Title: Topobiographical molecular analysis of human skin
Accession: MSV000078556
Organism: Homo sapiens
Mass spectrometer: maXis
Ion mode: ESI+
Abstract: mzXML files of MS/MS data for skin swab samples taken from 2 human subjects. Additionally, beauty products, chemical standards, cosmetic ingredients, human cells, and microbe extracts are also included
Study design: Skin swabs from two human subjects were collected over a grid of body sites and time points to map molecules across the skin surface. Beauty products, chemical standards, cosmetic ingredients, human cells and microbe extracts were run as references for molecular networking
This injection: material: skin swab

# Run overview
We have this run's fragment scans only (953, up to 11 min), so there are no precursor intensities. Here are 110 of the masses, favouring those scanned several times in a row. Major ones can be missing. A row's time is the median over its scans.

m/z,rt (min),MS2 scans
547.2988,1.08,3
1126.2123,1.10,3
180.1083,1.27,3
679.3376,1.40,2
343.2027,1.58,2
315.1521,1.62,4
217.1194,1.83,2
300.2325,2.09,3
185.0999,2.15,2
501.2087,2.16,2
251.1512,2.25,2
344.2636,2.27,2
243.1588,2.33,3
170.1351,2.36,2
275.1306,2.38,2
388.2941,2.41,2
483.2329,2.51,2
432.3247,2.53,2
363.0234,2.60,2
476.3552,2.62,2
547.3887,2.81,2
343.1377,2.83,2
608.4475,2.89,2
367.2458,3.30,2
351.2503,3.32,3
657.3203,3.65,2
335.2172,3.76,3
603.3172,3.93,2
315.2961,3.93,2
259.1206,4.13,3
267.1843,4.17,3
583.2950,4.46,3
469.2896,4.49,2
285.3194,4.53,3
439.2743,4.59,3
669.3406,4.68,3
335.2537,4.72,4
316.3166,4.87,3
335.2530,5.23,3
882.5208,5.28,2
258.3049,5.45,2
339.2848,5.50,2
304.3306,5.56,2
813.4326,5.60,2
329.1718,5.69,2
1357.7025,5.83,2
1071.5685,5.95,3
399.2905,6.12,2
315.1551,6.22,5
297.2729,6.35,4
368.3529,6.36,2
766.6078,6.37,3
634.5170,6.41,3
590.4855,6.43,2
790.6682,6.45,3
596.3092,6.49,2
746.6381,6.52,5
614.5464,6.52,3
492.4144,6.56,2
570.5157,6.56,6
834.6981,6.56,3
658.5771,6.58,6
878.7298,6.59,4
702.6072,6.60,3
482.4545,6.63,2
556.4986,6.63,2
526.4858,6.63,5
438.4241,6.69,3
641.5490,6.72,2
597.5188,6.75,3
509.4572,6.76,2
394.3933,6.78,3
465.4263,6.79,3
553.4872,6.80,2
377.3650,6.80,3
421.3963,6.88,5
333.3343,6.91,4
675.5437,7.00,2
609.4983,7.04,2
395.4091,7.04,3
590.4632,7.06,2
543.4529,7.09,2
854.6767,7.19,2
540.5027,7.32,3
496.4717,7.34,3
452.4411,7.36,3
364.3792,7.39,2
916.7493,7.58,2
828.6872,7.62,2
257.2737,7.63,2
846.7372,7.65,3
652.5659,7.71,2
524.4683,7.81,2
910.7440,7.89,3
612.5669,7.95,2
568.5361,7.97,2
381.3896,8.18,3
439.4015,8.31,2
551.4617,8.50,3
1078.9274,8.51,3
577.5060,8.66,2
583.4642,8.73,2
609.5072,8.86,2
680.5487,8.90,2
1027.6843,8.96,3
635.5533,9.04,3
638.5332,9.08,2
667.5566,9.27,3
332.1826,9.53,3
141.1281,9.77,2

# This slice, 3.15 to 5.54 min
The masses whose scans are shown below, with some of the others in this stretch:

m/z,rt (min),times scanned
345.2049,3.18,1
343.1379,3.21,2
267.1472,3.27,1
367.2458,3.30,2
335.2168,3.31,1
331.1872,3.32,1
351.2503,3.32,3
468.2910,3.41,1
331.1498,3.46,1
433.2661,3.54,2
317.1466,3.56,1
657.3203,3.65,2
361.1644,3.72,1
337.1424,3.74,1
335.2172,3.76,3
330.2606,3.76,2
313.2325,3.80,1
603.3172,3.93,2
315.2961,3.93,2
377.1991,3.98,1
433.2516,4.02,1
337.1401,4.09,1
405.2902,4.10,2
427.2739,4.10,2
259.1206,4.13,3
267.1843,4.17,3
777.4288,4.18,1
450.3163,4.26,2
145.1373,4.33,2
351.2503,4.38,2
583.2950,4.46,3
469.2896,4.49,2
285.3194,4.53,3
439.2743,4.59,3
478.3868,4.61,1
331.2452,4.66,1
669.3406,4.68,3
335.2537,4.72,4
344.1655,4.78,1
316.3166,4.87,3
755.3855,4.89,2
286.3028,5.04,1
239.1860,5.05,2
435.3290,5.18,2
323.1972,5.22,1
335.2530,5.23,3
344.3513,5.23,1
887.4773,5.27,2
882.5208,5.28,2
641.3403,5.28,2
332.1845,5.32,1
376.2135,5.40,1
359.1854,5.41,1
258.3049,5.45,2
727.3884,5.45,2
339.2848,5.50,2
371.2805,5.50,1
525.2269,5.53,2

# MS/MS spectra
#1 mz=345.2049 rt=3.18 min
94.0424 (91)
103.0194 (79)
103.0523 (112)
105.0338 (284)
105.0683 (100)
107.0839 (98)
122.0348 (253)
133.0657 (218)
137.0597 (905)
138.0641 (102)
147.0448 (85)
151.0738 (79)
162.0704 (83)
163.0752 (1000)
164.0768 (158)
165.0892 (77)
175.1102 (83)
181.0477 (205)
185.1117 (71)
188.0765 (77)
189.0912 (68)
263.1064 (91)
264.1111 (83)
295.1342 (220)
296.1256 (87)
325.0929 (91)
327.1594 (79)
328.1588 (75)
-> Best ion formula, uncertain: C21H29O4+. Estimated probability 0.55.
Peak formulas, by exact mass:
- 103.0523 = C8H7+
- 105.0338 = C7H5O+
- 105.0683 = C8H9+
- 107.0839 = C8H11+
- 133.0657 = C9H9O+
- 137.0597 = C8H9O2+
- 147.0448 = C9H7O2+ (C12H22O2 lost)
- 151.0738 = C9H11O2+ (C12H18O2 lost)
- 163.0752 = C10H11O2+ (C11H18O2 lost)
- 165.0892 = C10H13O2+ (C11H16O2 lost)
- 175.1102 = C12H15O+ (C9H14O3 lost)
- 181.0477 = C9H9O4+ (C12H20 lost)
- 189.0912 = C12H13O2+ (C9H16O2 lost)

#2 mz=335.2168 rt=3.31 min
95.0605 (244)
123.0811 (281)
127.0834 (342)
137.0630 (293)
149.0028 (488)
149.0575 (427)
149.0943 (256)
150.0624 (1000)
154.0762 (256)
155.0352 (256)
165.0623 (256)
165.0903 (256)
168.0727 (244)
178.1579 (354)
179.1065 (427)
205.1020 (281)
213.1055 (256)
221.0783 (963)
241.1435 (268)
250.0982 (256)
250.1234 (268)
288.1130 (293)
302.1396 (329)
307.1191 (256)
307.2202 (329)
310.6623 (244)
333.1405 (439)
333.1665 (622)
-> Best ion formula, uncertain: C18H32NaO4+. Another ion of the same compound would help confirm this.

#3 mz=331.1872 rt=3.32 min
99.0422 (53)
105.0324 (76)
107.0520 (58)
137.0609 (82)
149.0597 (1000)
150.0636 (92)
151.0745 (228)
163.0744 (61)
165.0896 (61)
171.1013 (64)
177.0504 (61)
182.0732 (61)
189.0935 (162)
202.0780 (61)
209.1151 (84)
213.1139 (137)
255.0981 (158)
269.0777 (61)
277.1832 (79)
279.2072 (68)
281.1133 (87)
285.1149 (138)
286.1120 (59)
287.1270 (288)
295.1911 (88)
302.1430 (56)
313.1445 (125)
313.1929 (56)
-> Best ion formula, uncertain: C20H27O4+. This scan alone may not settle the call. Estimated probability 0.68.
Peak formulas, by exact mass:
- 99.0422 = C5H7O2+
- 105.0324 = C7H5O+
- 149.0597 = C9H9O2+ (C11H18O2 lost)
- 151.0745 = C9H11O2+ (C11H16O2 lost)
- 163.0744 = C10H11O2+ (C10H16O2 lost)
- 165.0896 = C10H13O2+ (C10H14O2 lost)
- 171.1013 = C9H15O3+ (C11H12O lost)
- 209.1151 = C12H17O3+ (C8H10O lost)
- 287.1270 = C17H19O4+ (C3H8 lost)

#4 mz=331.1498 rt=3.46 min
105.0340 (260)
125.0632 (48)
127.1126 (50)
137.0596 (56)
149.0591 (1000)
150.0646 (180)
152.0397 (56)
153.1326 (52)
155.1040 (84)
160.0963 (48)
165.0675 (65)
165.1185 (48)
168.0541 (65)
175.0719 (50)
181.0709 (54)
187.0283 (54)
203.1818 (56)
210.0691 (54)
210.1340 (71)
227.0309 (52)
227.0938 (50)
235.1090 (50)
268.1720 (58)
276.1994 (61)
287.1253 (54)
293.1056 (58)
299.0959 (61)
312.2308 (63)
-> Ion C19H23O5+, likely [M+H]+ of C19H22O5; structure open. This scan alone may not settle the call. Estimated probability 0.72.
Candidates for C19H22O5 [M+H]+, with the chance of each:
- 0.22 Tetrahydrosappanone A Trimethyl Ether, COc1ccc2c(c1)OCC(Cc1ccc(OC)c(OC)c1)C2O
- 0.78 other
Peak formulas, by exact mass:
- 105.0340 = C7H5O+
- 127.1126 = C8H15O+
- 137.0596 = C8H9O2+ (C11H14O3 lost)
- 149.0591 = C9H9O2+ (C10H14O3 lost)
- 155.1040 = C9H15O2+ (C10H8O3 lost)
- 165.0675 = C13H9+ (C6H14O5 lost)
- 235.1090 = C17H15O+
- 287.1253 = C17H19O4+ (C2H4O lost)

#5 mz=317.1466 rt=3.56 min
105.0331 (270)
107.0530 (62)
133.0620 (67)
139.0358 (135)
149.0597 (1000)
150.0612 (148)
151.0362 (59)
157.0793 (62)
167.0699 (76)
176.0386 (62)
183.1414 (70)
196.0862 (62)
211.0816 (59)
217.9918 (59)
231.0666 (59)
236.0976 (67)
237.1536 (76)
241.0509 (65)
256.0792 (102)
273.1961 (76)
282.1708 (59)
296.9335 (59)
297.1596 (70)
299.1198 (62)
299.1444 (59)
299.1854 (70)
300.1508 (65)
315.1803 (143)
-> Ion C17H21N2O4+, likely [M+H]+ of C17H20N2O4; structure open. This scan alone may not settle the call. Estimated probability 0.70.
Peak formulas, by exact mass:
- 105.0331 = C7H5O+
- 149.0597 = C9H9O2+ (C8H12N2O2 lost)
- 167.0699 = C9H11O3+ (C8H10N2O lost)

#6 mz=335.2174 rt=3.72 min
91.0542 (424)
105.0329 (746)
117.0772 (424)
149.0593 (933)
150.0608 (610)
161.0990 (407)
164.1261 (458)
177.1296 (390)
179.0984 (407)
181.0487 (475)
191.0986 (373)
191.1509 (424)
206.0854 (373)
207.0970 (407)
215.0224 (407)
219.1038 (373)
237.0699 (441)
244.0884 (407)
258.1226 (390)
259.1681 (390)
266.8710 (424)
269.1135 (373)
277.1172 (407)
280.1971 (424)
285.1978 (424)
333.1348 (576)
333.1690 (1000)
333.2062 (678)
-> Best ion formula, uncertain: C18H32NaO4+. Another ion of the same compound would help confirm this.

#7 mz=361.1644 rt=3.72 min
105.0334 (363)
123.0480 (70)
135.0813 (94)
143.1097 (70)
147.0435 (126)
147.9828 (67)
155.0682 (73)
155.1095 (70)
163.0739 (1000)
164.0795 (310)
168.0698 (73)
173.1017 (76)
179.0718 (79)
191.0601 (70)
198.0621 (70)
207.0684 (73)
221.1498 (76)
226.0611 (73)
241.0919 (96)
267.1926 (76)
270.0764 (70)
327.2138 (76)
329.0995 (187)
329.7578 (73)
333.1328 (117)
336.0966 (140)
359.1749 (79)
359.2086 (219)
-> Best ion formula, uncertain: C20H25O6+. Estimated probability 0.89.
Peak formulas, by exact mass:
- 105.0334 = C7H5O+
- 135.0813 = C9H11O+
- 147.0435 = C9H7O2+
- 155.0682 = C8H11O3+
- 163.0739 = C10H11O2+ (C10H14O4 lost)
- 221.1498 = C14H21O2+ (C6H4O4 lost)
- 333.1328 = C18H21O6+ (C2H4 lost)

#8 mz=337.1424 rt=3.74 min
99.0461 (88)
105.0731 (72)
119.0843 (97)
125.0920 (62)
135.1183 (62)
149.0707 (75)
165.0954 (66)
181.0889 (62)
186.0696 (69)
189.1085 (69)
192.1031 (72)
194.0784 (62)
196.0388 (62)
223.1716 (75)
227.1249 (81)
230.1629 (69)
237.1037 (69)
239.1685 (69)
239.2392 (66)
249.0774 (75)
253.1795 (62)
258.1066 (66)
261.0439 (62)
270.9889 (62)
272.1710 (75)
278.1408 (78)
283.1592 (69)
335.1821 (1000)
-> Best ion formula, uncertain: C19H22NaO4+. Another ion of the same compound would help confirm this.

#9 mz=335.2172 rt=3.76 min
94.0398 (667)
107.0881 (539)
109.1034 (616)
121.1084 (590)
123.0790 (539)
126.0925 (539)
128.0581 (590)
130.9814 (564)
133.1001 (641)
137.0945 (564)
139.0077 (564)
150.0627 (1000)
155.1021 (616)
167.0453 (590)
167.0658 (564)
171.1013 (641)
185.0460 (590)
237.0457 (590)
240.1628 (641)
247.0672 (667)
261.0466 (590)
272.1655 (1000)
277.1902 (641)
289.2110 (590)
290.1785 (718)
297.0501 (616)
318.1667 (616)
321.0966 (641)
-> Best ion formula, uncertain: C18H32NaO4+. Another ion of the same compound would help confirm this.

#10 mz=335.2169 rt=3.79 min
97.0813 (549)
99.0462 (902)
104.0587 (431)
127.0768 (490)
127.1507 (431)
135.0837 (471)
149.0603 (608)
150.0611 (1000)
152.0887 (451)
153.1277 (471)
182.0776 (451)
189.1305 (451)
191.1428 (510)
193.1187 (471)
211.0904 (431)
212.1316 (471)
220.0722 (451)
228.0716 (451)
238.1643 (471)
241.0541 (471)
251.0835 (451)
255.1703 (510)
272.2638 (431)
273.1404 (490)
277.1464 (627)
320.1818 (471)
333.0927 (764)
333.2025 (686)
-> Best ion formula, uncertain: C18H32NaO4+. Another ion of the same compound would help confirm this.

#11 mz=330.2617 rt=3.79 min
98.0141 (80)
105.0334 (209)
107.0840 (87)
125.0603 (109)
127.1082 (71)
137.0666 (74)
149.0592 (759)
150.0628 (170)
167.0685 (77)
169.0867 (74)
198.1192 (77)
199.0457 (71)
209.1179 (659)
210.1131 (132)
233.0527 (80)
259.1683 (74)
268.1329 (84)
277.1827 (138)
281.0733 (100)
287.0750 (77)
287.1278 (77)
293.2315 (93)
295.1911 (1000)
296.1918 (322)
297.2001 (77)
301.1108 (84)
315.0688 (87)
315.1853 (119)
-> Best ion formula, uncertain: C18H36NO4+. This scan alone may not settle the call. Much of the strong signal is not assigned to this ion.

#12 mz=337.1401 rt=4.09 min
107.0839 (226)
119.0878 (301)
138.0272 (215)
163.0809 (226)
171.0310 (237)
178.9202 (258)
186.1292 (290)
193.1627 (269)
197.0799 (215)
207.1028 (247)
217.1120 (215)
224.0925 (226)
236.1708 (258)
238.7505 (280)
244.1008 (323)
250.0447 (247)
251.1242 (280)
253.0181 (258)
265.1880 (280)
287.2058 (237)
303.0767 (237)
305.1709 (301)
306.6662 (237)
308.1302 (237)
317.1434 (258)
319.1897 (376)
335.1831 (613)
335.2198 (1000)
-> Best ion formula, uncertain: C19H22NaO4+. Another ion of the same compound would help confirm this.

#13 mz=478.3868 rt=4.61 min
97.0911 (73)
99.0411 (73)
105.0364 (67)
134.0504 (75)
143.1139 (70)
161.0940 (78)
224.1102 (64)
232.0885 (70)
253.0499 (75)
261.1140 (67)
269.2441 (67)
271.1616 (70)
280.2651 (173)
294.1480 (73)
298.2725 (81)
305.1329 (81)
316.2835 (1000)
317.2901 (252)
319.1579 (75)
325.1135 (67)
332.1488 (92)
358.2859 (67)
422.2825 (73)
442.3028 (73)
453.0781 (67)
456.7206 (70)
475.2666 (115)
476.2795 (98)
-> Best ion formula, uncertain: C29H52NO4+. This scan alone may not settle the call. Estimated probability 0.77.
Peak formulas, by exact mass:
- 161.0940 = C11H13O+
- 269.2441 = C17H33O2+
- 280.2651 = C18H34NO+ (C11H18O3 lost)
- 298.2725 = C18H36NO2+ (C11H16O2 lost)
- 316.2835 = C18H38NO3+ (C11H14O lost)

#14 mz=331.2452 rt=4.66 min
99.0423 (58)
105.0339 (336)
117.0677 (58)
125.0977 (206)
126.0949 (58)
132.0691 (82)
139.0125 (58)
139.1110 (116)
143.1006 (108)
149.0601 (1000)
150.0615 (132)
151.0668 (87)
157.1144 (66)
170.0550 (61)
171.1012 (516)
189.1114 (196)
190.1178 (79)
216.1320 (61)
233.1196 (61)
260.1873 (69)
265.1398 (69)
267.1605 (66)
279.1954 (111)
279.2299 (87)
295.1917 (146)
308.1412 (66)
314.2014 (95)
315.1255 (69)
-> Tentatively 9-(9-hydroxynonoxy)-9-oxononanoic acid, O=C(O)CCCCCCCC(=O)OCCCCCCCCCO (C18H34O5, [M+H]+). This scan alone may not settle the call. Estimated probability 0.55.
Candidates for C18H34O5 [M+H]+, with the chance of each:
- 0.55 9-(9-hydroxynonoxy)-9-oxononanoic acid, O=C(O)CCCCCCCC(=O)OCCCCCCCCCO
- 0.45 other
Peak formulas, by exact mass:
- 99.0423 = C5H7O2+
- 105.0339 = C7H5O+
- 117.0677 = C9H9+
- 139.1110 = C9H15O+ (C9H20O4 lost)
- 149.0601 = C9H9O2+
- 171.1012 = C9H15O3+ (C9H20O2 lost)
- 189.1114 = C9H17O4+ (C9H18O lost)
- 279.1954 = C17H27O3+

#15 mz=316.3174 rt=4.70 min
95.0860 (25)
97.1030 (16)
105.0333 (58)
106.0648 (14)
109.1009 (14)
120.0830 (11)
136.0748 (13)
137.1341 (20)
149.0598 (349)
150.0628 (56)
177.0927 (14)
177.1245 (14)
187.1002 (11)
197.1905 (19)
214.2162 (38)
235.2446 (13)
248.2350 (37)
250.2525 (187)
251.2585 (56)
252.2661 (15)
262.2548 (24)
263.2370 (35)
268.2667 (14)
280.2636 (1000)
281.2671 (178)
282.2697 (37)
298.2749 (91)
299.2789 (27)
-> Best ion formula, uncertain: C19H42NO2+. This scan alone may not settle the call. Much of the strong signal is not assigned to this ion.

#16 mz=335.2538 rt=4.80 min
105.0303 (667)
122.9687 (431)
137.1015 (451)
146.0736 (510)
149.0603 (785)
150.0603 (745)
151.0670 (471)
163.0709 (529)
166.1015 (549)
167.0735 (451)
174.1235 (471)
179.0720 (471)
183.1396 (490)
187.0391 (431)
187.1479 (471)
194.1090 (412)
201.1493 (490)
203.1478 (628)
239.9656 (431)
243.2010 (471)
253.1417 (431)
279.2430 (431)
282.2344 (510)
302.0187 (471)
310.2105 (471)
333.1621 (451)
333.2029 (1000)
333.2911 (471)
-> Best ion formula, uncertain: C19H36NaO3+. Another ion of the same compound would help confirm this.

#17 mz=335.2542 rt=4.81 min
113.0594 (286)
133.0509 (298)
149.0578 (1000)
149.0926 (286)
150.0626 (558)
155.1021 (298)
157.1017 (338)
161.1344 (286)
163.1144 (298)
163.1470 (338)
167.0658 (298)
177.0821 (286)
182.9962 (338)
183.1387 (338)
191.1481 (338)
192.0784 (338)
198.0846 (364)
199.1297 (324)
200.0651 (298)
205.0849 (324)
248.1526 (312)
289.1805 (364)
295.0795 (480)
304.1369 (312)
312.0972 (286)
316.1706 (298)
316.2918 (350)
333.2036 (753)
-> Best ion formula, uncertain: C19H36NaO3+. Another ion of the same compound would help confirm this.

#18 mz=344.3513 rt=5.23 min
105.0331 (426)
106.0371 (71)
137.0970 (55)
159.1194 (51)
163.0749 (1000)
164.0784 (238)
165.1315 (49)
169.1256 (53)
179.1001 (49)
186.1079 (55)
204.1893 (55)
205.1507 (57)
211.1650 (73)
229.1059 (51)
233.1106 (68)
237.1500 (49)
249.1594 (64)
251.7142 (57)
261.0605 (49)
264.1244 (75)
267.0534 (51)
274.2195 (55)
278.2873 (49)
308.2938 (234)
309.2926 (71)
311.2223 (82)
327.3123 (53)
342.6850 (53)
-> Best ion formula, uncertain: C21H46NO2+. This scan alone may not settle the call.

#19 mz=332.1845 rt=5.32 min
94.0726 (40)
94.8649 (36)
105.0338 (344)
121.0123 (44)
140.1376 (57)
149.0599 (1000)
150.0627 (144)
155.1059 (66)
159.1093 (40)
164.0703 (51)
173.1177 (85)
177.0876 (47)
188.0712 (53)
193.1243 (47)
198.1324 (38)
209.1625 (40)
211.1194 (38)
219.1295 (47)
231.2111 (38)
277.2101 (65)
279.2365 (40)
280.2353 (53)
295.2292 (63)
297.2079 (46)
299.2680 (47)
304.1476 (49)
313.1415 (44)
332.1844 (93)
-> Best ion formula, uncertain: C19H26NO4+. Estimated probability 0.69.
Peak formulas, by exact mass:
- 105.0338 = C7H5O+
- 149.0599 = C9H9O2+ (C10H17NO2 lost)
- 155.1059 = C9H15O2+ (C10H11NO2 lost)
- 164.0703 = C9H10NO2+ (C10H16O2 lost)
- 173.1177 = C9H17O3+ (C10H9NO lost)
- 188.0712 = C11H10NO2+ (C8H16O2 lost)
- 332.1844 = precursor

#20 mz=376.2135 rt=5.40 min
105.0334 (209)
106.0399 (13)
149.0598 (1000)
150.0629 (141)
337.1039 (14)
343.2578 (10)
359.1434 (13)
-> Best ion formula, uncertain: C21H30NO5+. Estimated probability 0.73.
Peak formulas, by exact mass:
- 105.0334 = C7H5O+
- 149.0598 = C9H9O2+

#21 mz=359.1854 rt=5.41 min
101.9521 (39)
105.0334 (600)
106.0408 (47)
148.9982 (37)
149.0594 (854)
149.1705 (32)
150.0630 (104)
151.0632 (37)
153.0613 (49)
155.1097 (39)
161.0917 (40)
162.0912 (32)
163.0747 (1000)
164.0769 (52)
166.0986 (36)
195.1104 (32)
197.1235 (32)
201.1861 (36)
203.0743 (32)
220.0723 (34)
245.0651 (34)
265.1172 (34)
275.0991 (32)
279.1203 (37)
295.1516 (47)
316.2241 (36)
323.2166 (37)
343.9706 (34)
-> Best ion formula, uncertain: C21H27O5+. This scan alone may not settle the call. Estimated probability 0.86.
Peak formulas, by exact mass:
- 105.0334 = C7H5O+
- 149.0594 = C9H9O2+
- 163.0747 = C10H11O2+ (C11H16O3 lost)
- 295.1516 = C16H23O5+ (C5H4 lost)

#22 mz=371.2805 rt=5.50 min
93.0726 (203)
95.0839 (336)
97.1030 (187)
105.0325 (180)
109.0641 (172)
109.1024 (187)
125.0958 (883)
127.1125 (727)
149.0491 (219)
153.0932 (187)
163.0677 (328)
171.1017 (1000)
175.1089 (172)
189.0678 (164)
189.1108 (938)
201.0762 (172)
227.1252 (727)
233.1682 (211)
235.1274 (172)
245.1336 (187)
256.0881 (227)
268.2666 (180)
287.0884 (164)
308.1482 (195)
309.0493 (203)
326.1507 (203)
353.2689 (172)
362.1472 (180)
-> Best ion formula, uncertain: C21H39O5+. Estimated probability 0.51.
Peak formulas, by exact mass:
- 95.0839 = C7H11+
- 105.0325 = C7H5O+
- 109.0641 = C7H9O+
- 109.1024 = C8H13+
- 125.0958 = C8H13O+
- 127.1125 = C8H15O+
- 171.1017 = C9H15O3+
- 175.1089 = C12H15O+
- 189.1108 = C9H17O4+ (C12H22O lost)
- 201.0762 = C9H13O5+ (C12H26 lost)
- 227.1252 = C12H19O4+ (C9H20O lost)
- 353.2689 = C21H37O4+ (H2O lost)

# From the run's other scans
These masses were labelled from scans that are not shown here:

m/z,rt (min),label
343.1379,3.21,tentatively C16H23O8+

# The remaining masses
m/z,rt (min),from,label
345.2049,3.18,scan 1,tentatively C21H29O4+
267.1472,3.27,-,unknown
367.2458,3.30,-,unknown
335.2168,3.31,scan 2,tentatively C18H32NaO4+
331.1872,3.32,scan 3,tentatively C20H27O4+
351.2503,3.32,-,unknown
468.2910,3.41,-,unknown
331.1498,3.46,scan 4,probably C19H22O5 [M+H]+
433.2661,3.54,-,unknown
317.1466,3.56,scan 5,probably C17H20N2O4 [M+H]+
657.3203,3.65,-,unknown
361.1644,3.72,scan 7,tentatively C20H25O6+
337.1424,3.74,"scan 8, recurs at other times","tentatively C19H22NaO4+ (perhaps background, or a peak's tail)"
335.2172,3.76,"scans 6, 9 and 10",tentatively C18H32NaO4+
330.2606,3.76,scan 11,tentatively C18H36NO4+ (the spectrum may be mixed)
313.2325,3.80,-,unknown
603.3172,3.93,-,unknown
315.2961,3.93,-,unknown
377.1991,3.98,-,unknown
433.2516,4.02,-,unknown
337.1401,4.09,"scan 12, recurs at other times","tentatively C19H22NaO4+ (perhaps background, or a peak's tail)"
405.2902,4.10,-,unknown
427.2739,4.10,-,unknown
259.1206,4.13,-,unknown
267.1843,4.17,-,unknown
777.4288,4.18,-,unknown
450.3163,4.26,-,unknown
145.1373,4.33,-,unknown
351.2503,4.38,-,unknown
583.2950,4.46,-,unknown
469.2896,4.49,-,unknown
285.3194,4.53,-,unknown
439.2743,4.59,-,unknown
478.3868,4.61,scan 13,tentatively C29H52NO4+
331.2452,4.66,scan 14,"tentatively 9-(9-hydroxynonoxy)-9-oxononanoic acid, C18H34O5 [M+H]+"
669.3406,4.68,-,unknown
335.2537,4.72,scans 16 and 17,tentatively C19H36NaO3+
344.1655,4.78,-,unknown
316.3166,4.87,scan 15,tentatively C19H42NO2+ (the spectrum may be mixed)
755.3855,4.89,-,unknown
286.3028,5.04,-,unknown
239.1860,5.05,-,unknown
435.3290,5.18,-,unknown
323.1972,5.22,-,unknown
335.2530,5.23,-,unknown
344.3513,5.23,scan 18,tentatively C21H46NO2+
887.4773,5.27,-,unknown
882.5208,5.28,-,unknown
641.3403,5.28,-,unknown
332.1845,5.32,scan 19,tentatively C19H26NO4+
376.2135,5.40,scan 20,tentatively C21H30NO5+
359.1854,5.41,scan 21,tentatively C21H27O5+
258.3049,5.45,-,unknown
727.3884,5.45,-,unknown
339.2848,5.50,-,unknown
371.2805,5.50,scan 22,tentatively C21H39O5+
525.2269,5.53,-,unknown